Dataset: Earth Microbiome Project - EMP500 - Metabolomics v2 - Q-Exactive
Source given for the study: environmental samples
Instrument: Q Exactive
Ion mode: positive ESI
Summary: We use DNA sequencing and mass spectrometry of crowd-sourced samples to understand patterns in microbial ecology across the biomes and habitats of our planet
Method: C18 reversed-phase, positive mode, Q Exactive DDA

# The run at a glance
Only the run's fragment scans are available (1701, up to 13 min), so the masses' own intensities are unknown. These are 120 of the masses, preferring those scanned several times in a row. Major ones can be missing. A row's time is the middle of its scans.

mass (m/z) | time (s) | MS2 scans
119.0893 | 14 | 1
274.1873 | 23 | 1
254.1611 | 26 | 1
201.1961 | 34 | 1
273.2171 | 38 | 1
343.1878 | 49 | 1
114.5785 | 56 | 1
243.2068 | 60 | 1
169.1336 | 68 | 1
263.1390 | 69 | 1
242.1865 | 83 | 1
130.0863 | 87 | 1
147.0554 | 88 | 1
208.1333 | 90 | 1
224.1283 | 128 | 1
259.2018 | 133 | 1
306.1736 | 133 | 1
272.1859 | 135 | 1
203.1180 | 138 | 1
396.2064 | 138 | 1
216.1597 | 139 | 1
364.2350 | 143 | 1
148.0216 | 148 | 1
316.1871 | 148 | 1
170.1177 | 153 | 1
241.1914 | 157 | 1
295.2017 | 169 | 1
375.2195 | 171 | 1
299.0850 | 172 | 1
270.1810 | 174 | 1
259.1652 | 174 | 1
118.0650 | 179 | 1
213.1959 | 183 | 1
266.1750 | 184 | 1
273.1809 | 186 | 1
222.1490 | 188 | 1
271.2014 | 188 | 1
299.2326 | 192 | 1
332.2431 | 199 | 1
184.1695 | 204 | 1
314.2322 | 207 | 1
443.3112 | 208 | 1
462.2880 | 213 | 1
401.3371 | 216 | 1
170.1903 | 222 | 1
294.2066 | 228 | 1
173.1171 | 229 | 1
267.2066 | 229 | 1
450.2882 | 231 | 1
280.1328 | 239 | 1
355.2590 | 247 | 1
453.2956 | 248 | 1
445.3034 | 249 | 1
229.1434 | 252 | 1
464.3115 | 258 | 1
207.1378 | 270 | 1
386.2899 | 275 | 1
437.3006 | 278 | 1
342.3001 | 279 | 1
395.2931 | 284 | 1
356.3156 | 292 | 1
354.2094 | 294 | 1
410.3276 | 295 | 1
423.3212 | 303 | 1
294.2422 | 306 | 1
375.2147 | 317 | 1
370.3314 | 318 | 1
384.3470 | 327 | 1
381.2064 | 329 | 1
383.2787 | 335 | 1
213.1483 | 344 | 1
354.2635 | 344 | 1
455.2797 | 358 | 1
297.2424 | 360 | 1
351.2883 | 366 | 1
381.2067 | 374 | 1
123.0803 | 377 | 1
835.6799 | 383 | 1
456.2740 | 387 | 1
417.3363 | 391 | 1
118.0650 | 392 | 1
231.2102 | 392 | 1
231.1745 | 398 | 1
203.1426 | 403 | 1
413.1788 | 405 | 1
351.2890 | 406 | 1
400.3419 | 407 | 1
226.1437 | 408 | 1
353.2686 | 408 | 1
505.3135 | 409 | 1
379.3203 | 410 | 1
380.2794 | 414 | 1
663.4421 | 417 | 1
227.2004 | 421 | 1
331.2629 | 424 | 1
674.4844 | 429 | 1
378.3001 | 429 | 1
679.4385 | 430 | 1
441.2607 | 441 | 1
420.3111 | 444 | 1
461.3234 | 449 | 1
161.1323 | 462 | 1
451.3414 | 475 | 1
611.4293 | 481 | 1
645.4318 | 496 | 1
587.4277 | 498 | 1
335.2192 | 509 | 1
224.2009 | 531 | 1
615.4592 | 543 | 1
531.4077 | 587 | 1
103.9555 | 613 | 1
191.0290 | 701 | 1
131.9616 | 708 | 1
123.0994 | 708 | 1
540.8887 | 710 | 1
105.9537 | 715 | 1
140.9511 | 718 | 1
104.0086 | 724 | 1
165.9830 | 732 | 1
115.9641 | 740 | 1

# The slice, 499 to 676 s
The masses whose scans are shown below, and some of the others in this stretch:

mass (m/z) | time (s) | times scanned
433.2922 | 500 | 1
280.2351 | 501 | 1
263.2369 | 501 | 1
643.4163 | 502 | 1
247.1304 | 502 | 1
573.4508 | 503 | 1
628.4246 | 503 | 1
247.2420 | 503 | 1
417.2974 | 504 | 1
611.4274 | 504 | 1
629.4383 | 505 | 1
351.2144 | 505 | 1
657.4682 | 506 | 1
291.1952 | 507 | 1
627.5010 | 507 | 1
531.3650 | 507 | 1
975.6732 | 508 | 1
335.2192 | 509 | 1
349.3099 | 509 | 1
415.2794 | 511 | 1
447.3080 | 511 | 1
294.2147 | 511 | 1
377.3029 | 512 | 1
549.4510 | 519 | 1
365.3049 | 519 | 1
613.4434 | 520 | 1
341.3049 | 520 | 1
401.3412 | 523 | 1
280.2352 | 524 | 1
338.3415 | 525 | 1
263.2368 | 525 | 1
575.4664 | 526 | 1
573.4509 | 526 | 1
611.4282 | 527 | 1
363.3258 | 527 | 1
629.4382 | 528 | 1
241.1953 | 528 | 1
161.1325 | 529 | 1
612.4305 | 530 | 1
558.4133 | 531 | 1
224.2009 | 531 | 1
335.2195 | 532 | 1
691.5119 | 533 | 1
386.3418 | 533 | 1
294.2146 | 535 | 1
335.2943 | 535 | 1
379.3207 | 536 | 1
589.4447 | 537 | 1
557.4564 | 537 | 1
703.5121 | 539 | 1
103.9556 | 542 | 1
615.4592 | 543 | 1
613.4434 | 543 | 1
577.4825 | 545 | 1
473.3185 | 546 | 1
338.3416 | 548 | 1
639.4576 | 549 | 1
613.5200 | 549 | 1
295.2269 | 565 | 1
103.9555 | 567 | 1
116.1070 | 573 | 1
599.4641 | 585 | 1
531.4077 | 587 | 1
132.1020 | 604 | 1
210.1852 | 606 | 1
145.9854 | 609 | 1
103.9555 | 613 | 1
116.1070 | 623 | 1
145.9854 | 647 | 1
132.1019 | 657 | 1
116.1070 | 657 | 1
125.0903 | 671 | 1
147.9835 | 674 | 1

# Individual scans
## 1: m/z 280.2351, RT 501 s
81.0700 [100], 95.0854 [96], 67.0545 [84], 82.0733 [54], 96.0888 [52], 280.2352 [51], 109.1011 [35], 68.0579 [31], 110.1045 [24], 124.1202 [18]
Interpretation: The ion is C18H31O2+. The selected precursor is its M+1 isotope peak.

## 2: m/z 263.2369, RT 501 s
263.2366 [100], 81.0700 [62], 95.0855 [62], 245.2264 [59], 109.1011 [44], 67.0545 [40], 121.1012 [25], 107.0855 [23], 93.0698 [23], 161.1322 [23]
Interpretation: The ion is C18H31O+.
Annotated peaks: 67.0545: C5H7+; 81.0700: C6H9+; 93.0698: C7H9+; 95.0855: C7H11+; 107.0855: C8H11+; 109.1011: C8H13+; 161.1322: C12H17+; 245.2264: C18H29+; 263.2366: C18H31O+ (precursor)

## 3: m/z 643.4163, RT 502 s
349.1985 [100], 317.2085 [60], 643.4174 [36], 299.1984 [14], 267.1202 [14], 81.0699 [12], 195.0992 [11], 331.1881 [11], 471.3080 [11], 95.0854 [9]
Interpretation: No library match. Tentative formulas, best first: C36H60NaO8+ 0.18. Low-mass fragments fit 95.0854 C7H11+, 81.0699 C6H9+.

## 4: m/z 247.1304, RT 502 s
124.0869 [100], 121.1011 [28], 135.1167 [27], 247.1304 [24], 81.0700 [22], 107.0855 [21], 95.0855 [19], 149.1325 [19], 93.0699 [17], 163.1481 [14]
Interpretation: The ion is C13H20NaO3+. Another ion of the same compound would help confirm this.
Annotated peaks: 81.0700: C6H9+; 93.0699: C7H9+; 95.0855: C7H11+; 107.0855: C8H11+; 135.1167: C10H15+; 149.1325: C11H17+; 163.1481: C12H19+; 247.1304: C13H20NaO3+ (precursor)

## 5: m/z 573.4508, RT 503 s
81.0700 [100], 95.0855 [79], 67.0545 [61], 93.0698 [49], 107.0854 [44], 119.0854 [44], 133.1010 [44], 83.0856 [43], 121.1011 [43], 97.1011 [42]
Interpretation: Ion formula probably C36H61O5+. Another ion of the same compound would help confirm this.
Annotated peaks: 67.0545: C5H7+; 81.0700: C6H9+; 83.0856: C6H11+; 93.0698: C7H9+; 95.0855: C7H11+; 97.1011: C7H13+; 107.0854: C8H11+; 119.0854: C9H11+; 133.1010: C10H13+

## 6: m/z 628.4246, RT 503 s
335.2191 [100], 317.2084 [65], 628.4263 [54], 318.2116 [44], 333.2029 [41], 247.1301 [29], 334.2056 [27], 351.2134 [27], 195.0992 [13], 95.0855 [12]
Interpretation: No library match. No formula scored well. Low-mass fragments fit 95.0855 C7H11+.

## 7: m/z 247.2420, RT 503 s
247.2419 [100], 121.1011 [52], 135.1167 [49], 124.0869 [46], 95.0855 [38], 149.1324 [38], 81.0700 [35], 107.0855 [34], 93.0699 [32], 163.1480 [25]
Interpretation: The ion is C18H31+.
Annotated peaks: 81.0700: C6H9+; 93.0699: C7H9+; 95.0855: C7H11+; 107.0855: C8H11+; 135.1167: C10H15+; 149.1324: C11H17+; 163.1480: C12H19+; 247.2419: C18H31+ (precursor)

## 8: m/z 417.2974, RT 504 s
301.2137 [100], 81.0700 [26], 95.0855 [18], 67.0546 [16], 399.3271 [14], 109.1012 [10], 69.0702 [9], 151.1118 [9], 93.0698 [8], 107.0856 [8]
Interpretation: Tentatively 8-hexanoyloxyoctadeca-9,12-dienoic acid, CCCCCC=CCC=CC(CCCCCCC(=O)O)OC(=O)CCCCC or a related isomer (C24H42O4, [M+Na]+).
Ranked candidates for C24H42O4 [M+Na]+: 8-hexanoyloxyoctadeca-9,12-dienoic acid, CCCCCC=CCC=CC(CCCCCCC(=O)O)OC(=O)CCCCC, p=0.36; not listed, p=0.64
Annotated peaks: 67.0546: C5H7+; 69.0702: C5H9+; 81.0700: C6H9+; 93.0698: C7H9+; 95.0855: C7H11+; 107.0856: C8H11+; 109.1012: C8H13+; 151.1118: C10H15O+; 301.2137: C18H30NaO2+

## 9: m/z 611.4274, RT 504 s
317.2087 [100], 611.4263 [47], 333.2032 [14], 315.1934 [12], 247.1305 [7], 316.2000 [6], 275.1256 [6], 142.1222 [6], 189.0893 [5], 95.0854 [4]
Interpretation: Ion formula probably C36H60NaO6+.
Annotated peaks: 95.0854: C7H11+; 189.0893: C10H14NaO2+; 247.1305: C13H20NaO3+; 275.1256: C14H20NaO4+; 315.1934: C18H28NaO3+; 317.2087: C18H30NaO3+; 333.2032: C18H30NaO4+; 611.4263: C36H60NaO6+ (precursor)

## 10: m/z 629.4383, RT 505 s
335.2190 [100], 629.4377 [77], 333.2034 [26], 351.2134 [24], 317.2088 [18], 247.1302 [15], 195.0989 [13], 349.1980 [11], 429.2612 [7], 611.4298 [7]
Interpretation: C36H62NaO7+; most likely C36H62O7 as [M+Na]+. No structure assigned.
Ranked candidates for C36H62O7 [M+Na]+: CCCCCC1OC1CC=CCCCCCCCC(=O)OOC(=O)CCCCCCCC1OC1CC1OC1CCCCC (in silico), p=0.09; CCCCCC1OC1CC=CCCCCCCCC(=O)OOOC(=O)CCCCCCCC=CCC1OC1CCCCC (in silico), p=0.07; not listed, p=0.84
Annotated peaks: 195.0989: C9H16NaO3+; 247.1302: C13H20NaO3+; 317.2088: C18H30NaO3+; 333.2034: C18H30NaO4+; 335.2190: C18H32NaO4+; 349.1980: C18H30NaO5+; 351.2134: C18H32NaO5+; 429.2612: C24H38NaO5+; 629.4377: C36H62NaO7+ (precursor)

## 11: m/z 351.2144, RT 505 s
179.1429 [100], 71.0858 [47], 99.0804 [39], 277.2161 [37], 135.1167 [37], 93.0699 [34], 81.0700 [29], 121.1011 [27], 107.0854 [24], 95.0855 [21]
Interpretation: Ion formula probably C18H32NaO5+.
Annotated peaks: 71.0858: C5H11+; 81.0700: C6H9+; 93.0699: C7H9+; 95.0855: C7H11+; 99.0804: C6H11O+; 107.0854: C8H11+; 135.1167: C10H15+; 179.1429: C12H19O+; 277.2161: C18H29O2+

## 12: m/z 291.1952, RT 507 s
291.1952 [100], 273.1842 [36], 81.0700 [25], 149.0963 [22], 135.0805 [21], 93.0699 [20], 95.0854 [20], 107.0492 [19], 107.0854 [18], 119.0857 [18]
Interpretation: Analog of 8-[3-oxo-2-[(E)-pent-2-enyl]cyclopenten-1-yl]octanoic acid (CCC=CCC1=C(CCCCCCCC(=O)O)CCC1=O); mass difference -2.0157, -H2. That gives C18H26O3 ([M+H]+). Probably two fewer hydrogens (one more ring or double bond); the site is not known. The formula is firmer than the structure.
Annotated peaks: 81.0700: C6H9+; 93.0699: C7H9+; 95.0854: C7H11+; 107.0492: C7H7O+; 107.0854: C8H11+; 119.0857: C9H11+; 135.0805: C9H11O+; 149.0963: C10H13O+; 273.1842: C18H25O2+; 291.1952: C18H27O3+ (precursor)

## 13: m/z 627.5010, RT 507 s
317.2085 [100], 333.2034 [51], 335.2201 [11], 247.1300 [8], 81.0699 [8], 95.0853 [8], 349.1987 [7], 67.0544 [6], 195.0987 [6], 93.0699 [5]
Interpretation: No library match. No formula scored well. Low-mass fragments fit 95.0853 C7H11+, 81.0699 C6H9+, 67.0544 C5H7+.

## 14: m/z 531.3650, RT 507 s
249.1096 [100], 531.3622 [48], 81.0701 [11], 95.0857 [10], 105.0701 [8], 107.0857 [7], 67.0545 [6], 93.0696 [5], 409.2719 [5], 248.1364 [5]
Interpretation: C30H52NaO6+; most likely C30H52O6 as [M+Na]+. No structure assigned.
Ranked candidates for C30H52O6 [M+Na]+: CCCCCCCCC=CCCCCCCCC(=O)OC1CC(CCC)OC(=O)CC(O)C=CC1O (in silico), p=0.07; CCCCCCCCC=CCCCCCCCC(=O)OC1C=CC(O)C(O)CC(CCC)OC(=O)C1 (in silico), p=0.03; not listed, p=0.90
Annotated peaks: 67.0545: C5H7+; 81.0701: C6H9+; 93.0696: C7H9+; 95.0857: C7H11+; 105.0701: C8H9+; 107.0857: C8H11+; 249.1096: C12H18NaO4+; 531.3622: C30H52NaO6+ (precursor)

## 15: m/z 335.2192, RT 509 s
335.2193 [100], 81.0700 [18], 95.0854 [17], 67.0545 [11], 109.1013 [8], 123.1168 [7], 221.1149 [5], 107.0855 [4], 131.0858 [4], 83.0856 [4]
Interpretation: C18H32NaO4+; most likely C18H32O4 as [M+Na]+. No structure assigned.
Annotated peaks: 67.0545: C5H7+; 81.0700: C6H9+; 83.0856: C6H11+; 95.0854: C7H11+; 107.0855: C8H11+; 109.1013: C8H13+; 123.1168: C9H15+; 131.0858: C10H11+; 221.1149: C11H18NaO3+; 335.2193: C18H32NaO4+ (precursor)

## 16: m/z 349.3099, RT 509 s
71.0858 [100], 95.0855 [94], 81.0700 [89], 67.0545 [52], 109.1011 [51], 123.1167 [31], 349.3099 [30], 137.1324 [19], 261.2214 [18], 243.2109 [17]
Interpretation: The ion is C23H41O2+. Class: Fatty Acyls.
Annotated peaks: 67.0545: C5H7+; 71.0858: C5H11+; 81.0700: C6H9+; 95.0855: C7H11+; 109.1011: C8H13+; 123.1167: C9H15+; 137.1324: C10H17+; 261.2214: C18H29O+; 349.3099: C23H41O2+ (precursor)

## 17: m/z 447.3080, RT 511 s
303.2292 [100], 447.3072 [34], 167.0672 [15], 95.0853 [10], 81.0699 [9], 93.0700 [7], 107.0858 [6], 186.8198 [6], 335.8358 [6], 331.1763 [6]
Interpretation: Ion formula probably C25H44NaO5+. This scan alone may not settle the call.
Annotated peaks: 81.0699: C6H9+; 93.0700: C7H9+; 95.0853: C7H11+; 107.0858: C8H11+; 167.0672: C7H12NaO3+; 303.2292: C18H32NaO2+; 447.3072: C25H44NaO5+ (precursor)

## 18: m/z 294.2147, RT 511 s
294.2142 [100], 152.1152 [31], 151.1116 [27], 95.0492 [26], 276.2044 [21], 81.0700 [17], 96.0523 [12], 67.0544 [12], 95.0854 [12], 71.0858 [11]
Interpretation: Ion formula probably C18H29O3+. The selected precursor is its M+1 isotope peak.

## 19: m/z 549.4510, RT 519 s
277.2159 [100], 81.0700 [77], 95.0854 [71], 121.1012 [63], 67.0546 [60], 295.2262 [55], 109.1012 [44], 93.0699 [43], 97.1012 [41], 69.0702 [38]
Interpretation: The ion is best explained as C34H61O5+.
Annotated peaks: 67.0546: C5H7+; 69.0702: C5H9+; 81.0700: C6H9+; 93.0699: C7H9+; 95.0854: C7H11+; 97.1012: C7H13+; 109.1012: C8H13+; 277.2159: C18H29O2+; 295.2262: C18H31O3+

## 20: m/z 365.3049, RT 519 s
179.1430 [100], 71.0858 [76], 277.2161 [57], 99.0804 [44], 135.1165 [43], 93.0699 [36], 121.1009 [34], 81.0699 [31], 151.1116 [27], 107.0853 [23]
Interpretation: Ion formula probably C23H41O3+.
Annotated peaks: 71.0858: C5H11+; 81.0699: C6H9+; 93.0699: C7H9+; 99.0804: C6H11O+; 107.0853: C8H11+; 135.1165: C10H15+; 151.1116: C10H15O+; 179.1430: C12H19O+; 277.2161: C18H29O2+

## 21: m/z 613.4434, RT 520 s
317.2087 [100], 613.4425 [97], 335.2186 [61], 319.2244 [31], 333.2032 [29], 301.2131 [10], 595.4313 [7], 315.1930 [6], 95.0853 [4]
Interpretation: Ion formula probably C36H62NaO6+.
Annotated peaks: 95.0853: C7H11+; 301.2131: C18H30NaO2+; 315.1930: C18H28NaO3+; 317.2087: C18H30NaO3+; 319.2244: C18H32NaO3+; 333.2032: C18H30NaO4+; 335.2186: C18H32NaO4+; 595.4313: C36H60NaO5+; 613.4425: C36H62NaO6+ (precursor)

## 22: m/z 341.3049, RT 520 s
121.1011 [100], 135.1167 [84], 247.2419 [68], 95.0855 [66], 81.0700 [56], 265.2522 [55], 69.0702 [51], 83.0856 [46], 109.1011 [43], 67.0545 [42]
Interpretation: The ion is C21H41O3+.
Annotated peaks: 67.0545: C5H7+; 69.0702: C5H9+; 81.0700: C6H9+; 83.0856: C6H11+; 95.0855: C7H11+; 109.1011: C8H13+; 135.1167: C10H15+; 247.2419: C18H31+; 265.2522: C18H33O+

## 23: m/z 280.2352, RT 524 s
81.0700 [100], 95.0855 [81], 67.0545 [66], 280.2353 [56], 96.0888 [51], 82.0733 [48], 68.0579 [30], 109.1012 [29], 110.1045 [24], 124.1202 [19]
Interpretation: The ion is C18H31O2+. The selected precursor is its M+1 isotope peak.

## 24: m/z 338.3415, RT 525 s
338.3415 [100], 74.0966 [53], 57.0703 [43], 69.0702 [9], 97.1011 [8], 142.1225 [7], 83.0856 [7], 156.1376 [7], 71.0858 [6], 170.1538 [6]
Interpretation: C22H44NO+; most likely C22H43NO as [M+H]+. No structure assigned.
Annotated peaks: 57.0703: C4H9+; 69.0702: C5H9+; 71.0858: C5H11+; 74.0966: C4H12N+; 83.0856: C6H11+; 97.1011: C7H13+; 142.1225: C8H16NO+; 156.1376: C9H18NO+; 170.1538: C10H20NO+; 338.3415: C22H44NO+ (precursor)

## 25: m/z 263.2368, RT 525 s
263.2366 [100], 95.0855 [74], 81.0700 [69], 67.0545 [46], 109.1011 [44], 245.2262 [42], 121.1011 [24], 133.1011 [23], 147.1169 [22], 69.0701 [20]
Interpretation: The ion is C18H31O+.
Annotated peaks: 67.0545: C5H7+; 69.0701: C5H9+; 81.0700: C6H9+; 95.0855: C7H11+; 109.1011: C8H13+; 133.1011: C10H13+; 147.1169: C11H15+; 245.2262: C18H29+; 263.2366: C18H31O+ (precursor)

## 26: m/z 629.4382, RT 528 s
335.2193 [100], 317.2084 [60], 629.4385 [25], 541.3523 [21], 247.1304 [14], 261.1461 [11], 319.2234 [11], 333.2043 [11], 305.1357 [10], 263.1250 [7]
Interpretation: C36H62NaO7+; most likely C36H62O7 as [M+Na]+. No structure assigned.
Ranked candidates for C36H62O7 [M+Na]+: CCCCCC1OC1CC=CCCCCCCCC(=O)OOC(=O)CCCCCCCC1OC1CC1OC1CCCCC (in silico), p=0.09; CCCCCC1OC1CC=CCCCCCCCC(=O)OOOC(=O)CCCCCCCC=CCC1OC1CCCCC (in silico), p=0.07; not listed, p=0.84
Annotated peaks: 247.1304: C13H20NaO3+; 261.1461: C14H22NaO3+; 263.1250: C13H20NaO4+; 305.1357: C15H22NaO5+; 317.2084: C18H30NaO3+; 319.2234: C18H32NaO3+; 333.2043: C18H30NaO4+; 335.2193: C18H32NaO4+; 629.4385: C36H62NaO7+ (precursor)

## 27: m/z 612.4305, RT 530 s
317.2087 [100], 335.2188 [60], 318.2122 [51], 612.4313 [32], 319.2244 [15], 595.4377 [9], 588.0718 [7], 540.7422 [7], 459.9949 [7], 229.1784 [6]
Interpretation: Ion formula probably C36H60NaO6+. The selected precursor is its M+1 isotope peak.

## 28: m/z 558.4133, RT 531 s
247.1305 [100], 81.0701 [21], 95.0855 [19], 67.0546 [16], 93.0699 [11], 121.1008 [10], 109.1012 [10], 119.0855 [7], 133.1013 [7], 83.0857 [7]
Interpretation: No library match. No formula scored well. Low-mass fragments fit 133.1013 C10H13+, 119.0855 C9H11+, 109.1012 C8H13+, 95.0855 C7H11+, 93.0699 C7H9+, 83.0857 C6H11+, 81.0701 C6H9+, 67.0546 C5H7+.

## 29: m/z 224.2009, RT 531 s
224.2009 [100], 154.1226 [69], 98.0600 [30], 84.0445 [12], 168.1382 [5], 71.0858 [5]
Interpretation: C14H26NO+; most likely C14H25NO as [M+H]+. No structure assigned.
Annotated peaks: 71.0858: C5H11+; 84.0445: C4H6NO+; 98.0600: C5H8NO+; 154.1226: C9H16NO+; 168.1382: C10H18NO+; 224.2009: C14H26NO+ (precursor)

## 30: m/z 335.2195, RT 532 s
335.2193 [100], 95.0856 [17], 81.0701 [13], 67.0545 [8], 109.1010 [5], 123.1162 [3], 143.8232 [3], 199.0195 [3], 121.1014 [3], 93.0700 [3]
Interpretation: C18H32NaO4+; most likely C18H32O4 as [M+Na]+. No structure assigned.
Annotated peaks: 67.0545: C5H7+; 81.0701: C6H9+; 93.0700: C7H9+; 95.0856: C7H11+; 109.1010: C8H13+; 123.1162: C9H15+; 335.2193: C18H32NaO4+ (precursor)

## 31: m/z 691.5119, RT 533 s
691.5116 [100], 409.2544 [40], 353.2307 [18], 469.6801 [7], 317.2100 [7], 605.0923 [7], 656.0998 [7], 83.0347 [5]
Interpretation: The ion is C39H72NaO8+. This scan alone may not settle the call.

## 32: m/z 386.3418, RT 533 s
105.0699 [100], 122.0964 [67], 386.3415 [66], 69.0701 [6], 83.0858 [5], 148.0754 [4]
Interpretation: A weak lead: FA 18:1 amide of phenethylamine, C26H43NO, [M+H]+.
Annotated peaks: 69.0701: C5H9+; 83.0858: C6H11+; 105.0699: C8H9+; 122.0964: C8H12N+; 148.0754: C9H10NO+; 386.3415: C26H44NO+ (precursor)

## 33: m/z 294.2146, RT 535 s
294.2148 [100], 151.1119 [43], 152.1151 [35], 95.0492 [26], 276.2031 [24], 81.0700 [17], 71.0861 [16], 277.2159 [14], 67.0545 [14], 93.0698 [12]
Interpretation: Ion formula probably C18H29O3+. The selected precursor is its M+1 isotope peak.

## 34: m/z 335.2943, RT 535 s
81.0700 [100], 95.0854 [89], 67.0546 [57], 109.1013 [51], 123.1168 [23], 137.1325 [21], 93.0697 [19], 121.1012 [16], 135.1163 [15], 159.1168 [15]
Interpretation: The ion is C22H39O2+.
Annotated peaks: 67.0546: C5H7+; 81.0700: C6H9+; 93.0697: C7H9+; 95.0854: C7H11+; 109.1013: C8H13+; 123.1168: C9H15+; 135.1163: C10H15+; 137.1325: C10H17+; 159.1168: C12H15+

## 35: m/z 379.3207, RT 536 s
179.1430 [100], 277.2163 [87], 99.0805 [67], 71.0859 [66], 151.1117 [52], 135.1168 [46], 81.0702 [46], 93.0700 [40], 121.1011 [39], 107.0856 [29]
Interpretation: The ion is C24H43O3+.
Annotated peaks: 71.0859: C5H11+; 81.0702: C6H9+; 93.0700: C7H9+; 99.0805: C6H11O+; 107.0856: C8H11+; 135.1168: C10H15+; 151.1117: C10H15O+; 179.1430: C12H19O+; 277.2163: C18H29O2+

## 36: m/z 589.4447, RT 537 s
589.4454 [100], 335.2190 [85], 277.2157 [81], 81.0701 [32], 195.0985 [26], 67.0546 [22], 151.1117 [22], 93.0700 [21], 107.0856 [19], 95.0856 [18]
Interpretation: Ion formula probably C36H61O6+. Another ion of the same compound would help confirm this.
Annotated peaks: 67.0546: C5H7+; 81.0701: C6H9+; 93.0700: C7H9+; 95.0856: C7H11+; 107.0856: C8H11+; 151.1117: C10H15O+; 277.2157: C18H29O2+; 589.4454: C36H61O6+ (precursor)

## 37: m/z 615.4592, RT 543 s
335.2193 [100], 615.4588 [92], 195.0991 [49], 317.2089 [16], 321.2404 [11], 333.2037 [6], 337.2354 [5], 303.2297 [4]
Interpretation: Ion formula probably C36H64NaO6+.
Annotated peaks: 195.0991: C9H16NaO3+; 303.2297: C18H32NaO2+; 317.2089: C18H30NaO3+; 321.2404: C18H34NaO3+; 333.2037: C18H30NaO4+; 335.2193: C18H32NaO4+; 337.2354: C18H34NaO4+; 615.4588: C36H64NaO6+ (precursor)

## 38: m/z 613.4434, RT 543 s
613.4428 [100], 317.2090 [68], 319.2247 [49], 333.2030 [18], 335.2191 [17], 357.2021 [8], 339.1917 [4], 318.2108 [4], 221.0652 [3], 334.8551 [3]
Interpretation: C36H62NaO6+; most likely C36H62O6 as [M+Na]+. No structure assigned.
Annotated peaks: 317.2090: C18H30NaO3+; 319.2247: C18H32NaO3+; 333.2030: C18H30NaO4+; 335.2191: C18H32NaO4+; 613.4428: C36H62NaO6+ (precursor)

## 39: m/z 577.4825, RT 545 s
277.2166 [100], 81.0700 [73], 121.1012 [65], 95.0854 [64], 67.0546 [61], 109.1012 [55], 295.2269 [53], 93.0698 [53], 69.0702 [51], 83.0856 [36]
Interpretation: Ion formula probably C36H65O5+.
Annotated peaks: 67.0546: C5H7+; 69.0702: C5H9+; 81.0700: C6H9+; 83.0856: C6H11+; 93.0698: C7H9+; 95.0854: C7H11+; 109.1012: C8H13+; 277.2166: C18H29O2+; 295.2269: C18H31O3+

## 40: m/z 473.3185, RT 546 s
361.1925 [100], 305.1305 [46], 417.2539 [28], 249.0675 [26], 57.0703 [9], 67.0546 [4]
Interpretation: C29H46O3P+; most likely C29H45O3P as [M+H]+. No structure assigned.
Ranked candidates for C29H45O3P [M+H]+: CC(C)(C)c1ccc(OP(C)(=O)Oc2ccc(C(C)(C)C)cc2C(C)(C)C)c(C(C)(C)C)c1, p=0.25; bis(2,4-ditert-butylphenyl) methyl phosphite, COP(Oc1ccc(C(C)(C)C)cc1C(C)(C)C)Oc1ccc(C(C)(C)C)cc1C(C)(C)C, p=0.14; Cc1cc(C(C)(C)C)c(OP(O)Oc2ccc(C(C)(C)C)cc2C(C)(C)C)c(C(C)(C)C)c1, p=0.11; not listed, p=0.50
Annotated peaks: 57.0703: C4H9+; 67.0546: C5H7+; 249.0675: C13H14O3P+; 305.1305: C17H22O3P+; 361.1925: C21H30O3P+; 417.2539: C25H38O3P+

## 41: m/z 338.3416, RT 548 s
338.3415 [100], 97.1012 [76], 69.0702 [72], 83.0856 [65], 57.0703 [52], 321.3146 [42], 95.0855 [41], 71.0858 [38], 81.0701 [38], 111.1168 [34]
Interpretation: C22H44NO+; most likely C22H43NO as [M+H]+. No structure assigned.
Annotated peaks: 57.0703: C4H9+; 69.0702: C5H9+; 71.0858: C5H11+; 81.0701: C6H9+; 83.0856: C6H11+; 95.0855: C7H11+; 97.1012: C7H13+; 111.1168: C8H15+; 321.3146: C22H41O+; 338.3415: C22H44NO+ (precursor)

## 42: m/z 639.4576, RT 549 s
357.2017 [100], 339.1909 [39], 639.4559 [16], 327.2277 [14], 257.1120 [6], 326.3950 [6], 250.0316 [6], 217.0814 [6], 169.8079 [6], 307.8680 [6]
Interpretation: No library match. Tentative formulas, best first: C35H63N2O8+ 0.39.

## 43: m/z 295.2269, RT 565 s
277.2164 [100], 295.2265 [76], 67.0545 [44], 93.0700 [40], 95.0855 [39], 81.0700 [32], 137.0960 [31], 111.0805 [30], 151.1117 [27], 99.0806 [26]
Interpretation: A weak lead: FA 18:3;O, C18H30O3, [M+H]+.
Annotated peaks: 67.0545: C5H7+; 81.0700: C6H9+; 93.0700: C7H9+; 95.0855: C7H11+; 99.0806: C6H11O+; 111.0805: C7H11O+; 137.0960: C9H13O+; 151.1117: C10H15O+; 277.2164: C18H29O2+; 295.2265: C18H31O3+ (precursor)

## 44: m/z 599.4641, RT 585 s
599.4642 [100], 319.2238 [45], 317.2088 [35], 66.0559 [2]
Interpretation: Ion formula probably C36H64NaO5+.
Annotated peaks: 317.2088: C18H30NaO3+; 319.2238: C18H32NaO3+; 599.4642: C36H64NaO5+ (precursor)

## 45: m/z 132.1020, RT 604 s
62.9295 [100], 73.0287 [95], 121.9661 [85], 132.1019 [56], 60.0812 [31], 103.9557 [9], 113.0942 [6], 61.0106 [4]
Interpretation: C6H14NO2+; most likely C6H14NO2 as [M]+. No structure assigned. Some main peaks are unassigned, so the spectrum may be mixed.

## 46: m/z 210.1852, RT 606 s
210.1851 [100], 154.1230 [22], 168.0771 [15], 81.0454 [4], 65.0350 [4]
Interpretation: C13H24NO+; most likely C13H23NO as [M+H]+. No structure assigned.

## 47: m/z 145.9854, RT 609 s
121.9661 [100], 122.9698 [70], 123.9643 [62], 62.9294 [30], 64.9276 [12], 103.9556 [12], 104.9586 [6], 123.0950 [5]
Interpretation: Reads as inorganic or metal-containing ion.

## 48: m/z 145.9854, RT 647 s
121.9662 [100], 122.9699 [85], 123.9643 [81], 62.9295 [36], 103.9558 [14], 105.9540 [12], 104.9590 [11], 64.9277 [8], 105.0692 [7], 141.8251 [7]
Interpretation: Reads as inorganic or metal-containing ion.

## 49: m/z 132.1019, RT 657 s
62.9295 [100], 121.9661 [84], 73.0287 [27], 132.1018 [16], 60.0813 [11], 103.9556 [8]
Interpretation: C6H14NO2+; most likely C6H14NO2 as [M]+. No structure assigned. Some main peaks are unassigned, so the spectrum may be mixed.

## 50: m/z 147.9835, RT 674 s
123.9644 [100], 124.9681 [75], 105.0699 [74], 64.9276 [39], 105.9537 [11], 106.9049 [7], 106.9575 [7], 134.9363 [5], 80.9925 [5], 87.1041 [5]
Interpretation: Reads as inorganic or metal-containing ion.

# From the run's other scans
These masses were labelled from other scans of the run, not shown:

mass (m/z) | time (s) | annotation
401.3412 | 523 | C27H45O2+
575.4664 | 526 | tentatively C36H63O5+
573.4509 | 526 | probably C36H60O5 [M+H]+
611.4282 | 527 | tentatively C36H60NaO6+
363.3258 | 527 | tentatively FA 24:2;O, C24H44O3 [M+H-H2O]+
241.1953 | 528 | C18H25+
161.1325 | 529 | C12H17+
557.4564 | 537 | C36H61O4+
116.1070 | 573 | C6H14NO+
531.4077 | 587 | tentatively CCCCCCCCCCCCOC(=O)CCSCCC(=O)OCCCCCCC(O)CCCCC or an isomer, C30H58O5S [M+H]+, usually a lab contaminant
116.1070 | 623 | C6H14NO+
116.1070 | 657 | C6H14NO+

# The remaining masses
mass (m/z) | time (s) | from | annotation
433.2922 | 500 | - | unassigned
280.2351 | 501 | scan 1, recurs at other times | perhaps an isotope peak of C18H31O2+ (perhaps background, or a peak's tail)
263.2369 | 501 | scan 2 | C18H31O+
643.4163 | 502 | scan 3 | unassigned
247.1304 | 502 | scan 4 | probably C13H20NaO3+
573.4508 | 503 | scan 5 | tentatively C36H61O5+
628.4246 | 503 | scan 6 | unassigned
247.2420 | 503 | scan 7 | C18H31+
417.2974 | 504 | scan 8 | tentatively 8-hexanoyloxyoctadeca-9,12-dienoic acid or an isomer, C24H42O4 [M+Na]+
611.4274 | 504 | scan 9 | tentatively C36H60NaO6+
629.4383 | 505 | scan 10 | probably C36H62O7 [M+Na]+
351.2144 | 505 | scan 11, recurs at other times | tentatively C18H32NaO5+ (perhaps background, or a peak's tail)
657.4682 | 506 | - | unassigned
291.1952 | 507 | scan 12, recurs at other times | probably C18H26O3 [M+H]+ (perhaps background, or a peak's tail)
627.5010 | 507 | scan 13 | unassigned
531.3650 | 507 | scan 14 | probably C30H52O6 [M+Na]+
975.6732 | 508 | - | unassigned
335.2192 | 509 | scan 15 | probably C18H32O4 [M+Na]+
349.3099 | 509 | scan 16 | C23H41O2+
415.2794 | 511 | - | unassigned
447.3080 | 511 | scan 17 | tentatively C25H44NaO5+
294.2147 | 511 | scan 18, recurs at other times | perhaps an isotope peak of C18H29O3+ (perhaps background, or a peak's tail)
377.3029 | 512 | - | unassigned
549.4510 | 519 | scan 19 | C34H61O5+
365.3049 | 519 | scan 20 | tentatively C23H41O3+
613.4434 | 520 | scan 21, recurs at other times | tentatively C36H62NaO6+ (perhaps background, or a peak's tail)
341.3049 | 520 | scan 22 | C21H41O3+
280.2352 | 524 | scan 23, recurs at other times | perhaps an isotope peak of C18H31O2+ (perhaps background, or a peak's tail)
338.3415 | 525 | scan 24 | probably C22H43NO [M+H]+
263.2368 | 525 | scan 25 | C18H31O+
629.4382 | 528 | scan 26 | probably C36H62O7 [M+Na]+
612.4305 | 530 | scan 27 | perhaps an isotope peak of C36H60NaO6+
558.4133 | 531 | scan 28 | unassigned
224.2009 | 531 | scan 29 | probably C14H25NO [M+H]+
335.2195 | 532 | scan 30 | probably C18H32O4 [M+Na]+
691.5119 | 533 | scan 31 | probably C39H72NaO8+
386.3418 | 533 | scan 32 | tentatively FA 18:1 amide of phenethylamine, C26H43NO [M+H]+
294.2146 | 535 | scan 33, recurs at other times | perhaps an isotope peak of C18H29O3+ (perhaps background, or a peak's tail)
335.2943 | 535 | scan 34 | C22H39O2+
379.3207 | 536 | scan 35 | C24H43O3+
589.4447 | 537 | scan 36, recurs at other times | tentatively C36H61O6+ (perhaps background, or a peak's tail)
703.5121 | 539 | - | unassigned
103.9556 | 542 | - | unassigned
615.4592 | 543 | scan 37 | tentatively C36H64NaO6+
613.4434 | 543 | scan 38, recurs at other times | probably C36H62O6 [M+Na]+ (perhaps background, or a peak's tail)
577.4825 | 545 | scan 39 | tentatively C36H65O5+
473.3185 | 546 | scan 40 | probably C29H45O3P [M+H]+
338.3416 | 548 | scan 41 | probably C22H43NO [M+H]+
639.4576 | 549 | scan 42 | unassigned
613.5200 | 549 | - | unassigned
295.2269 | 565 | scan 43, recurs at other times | tentatively FA 18:3;O, C18H30O3 [M+H]+ (perhaps background, or a peak's tail)
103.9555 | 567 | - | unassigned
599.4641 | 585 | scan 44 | tentatively C36H64NaO5+
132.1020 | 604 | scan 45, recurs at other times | probably C6H14NO2 [M]+ (the spectrum may be mixed) (perhaps background, or a peak's tail)
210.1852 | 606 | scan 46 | probably C13H23NO [M+H]+
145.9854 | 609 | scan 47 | probably an inorganic or metal-containing ion
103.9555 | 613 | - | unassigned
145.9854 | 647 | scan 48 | probably an inorganic or metal-containing ion
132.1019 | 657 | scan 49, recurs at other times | probably C6H14NO2 [M]+ (the spectrum may be mixed) (perhaps background, or a peak's tail)
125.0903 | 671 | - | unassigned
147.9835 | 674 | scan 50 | probably an inorganic or metal-containing ion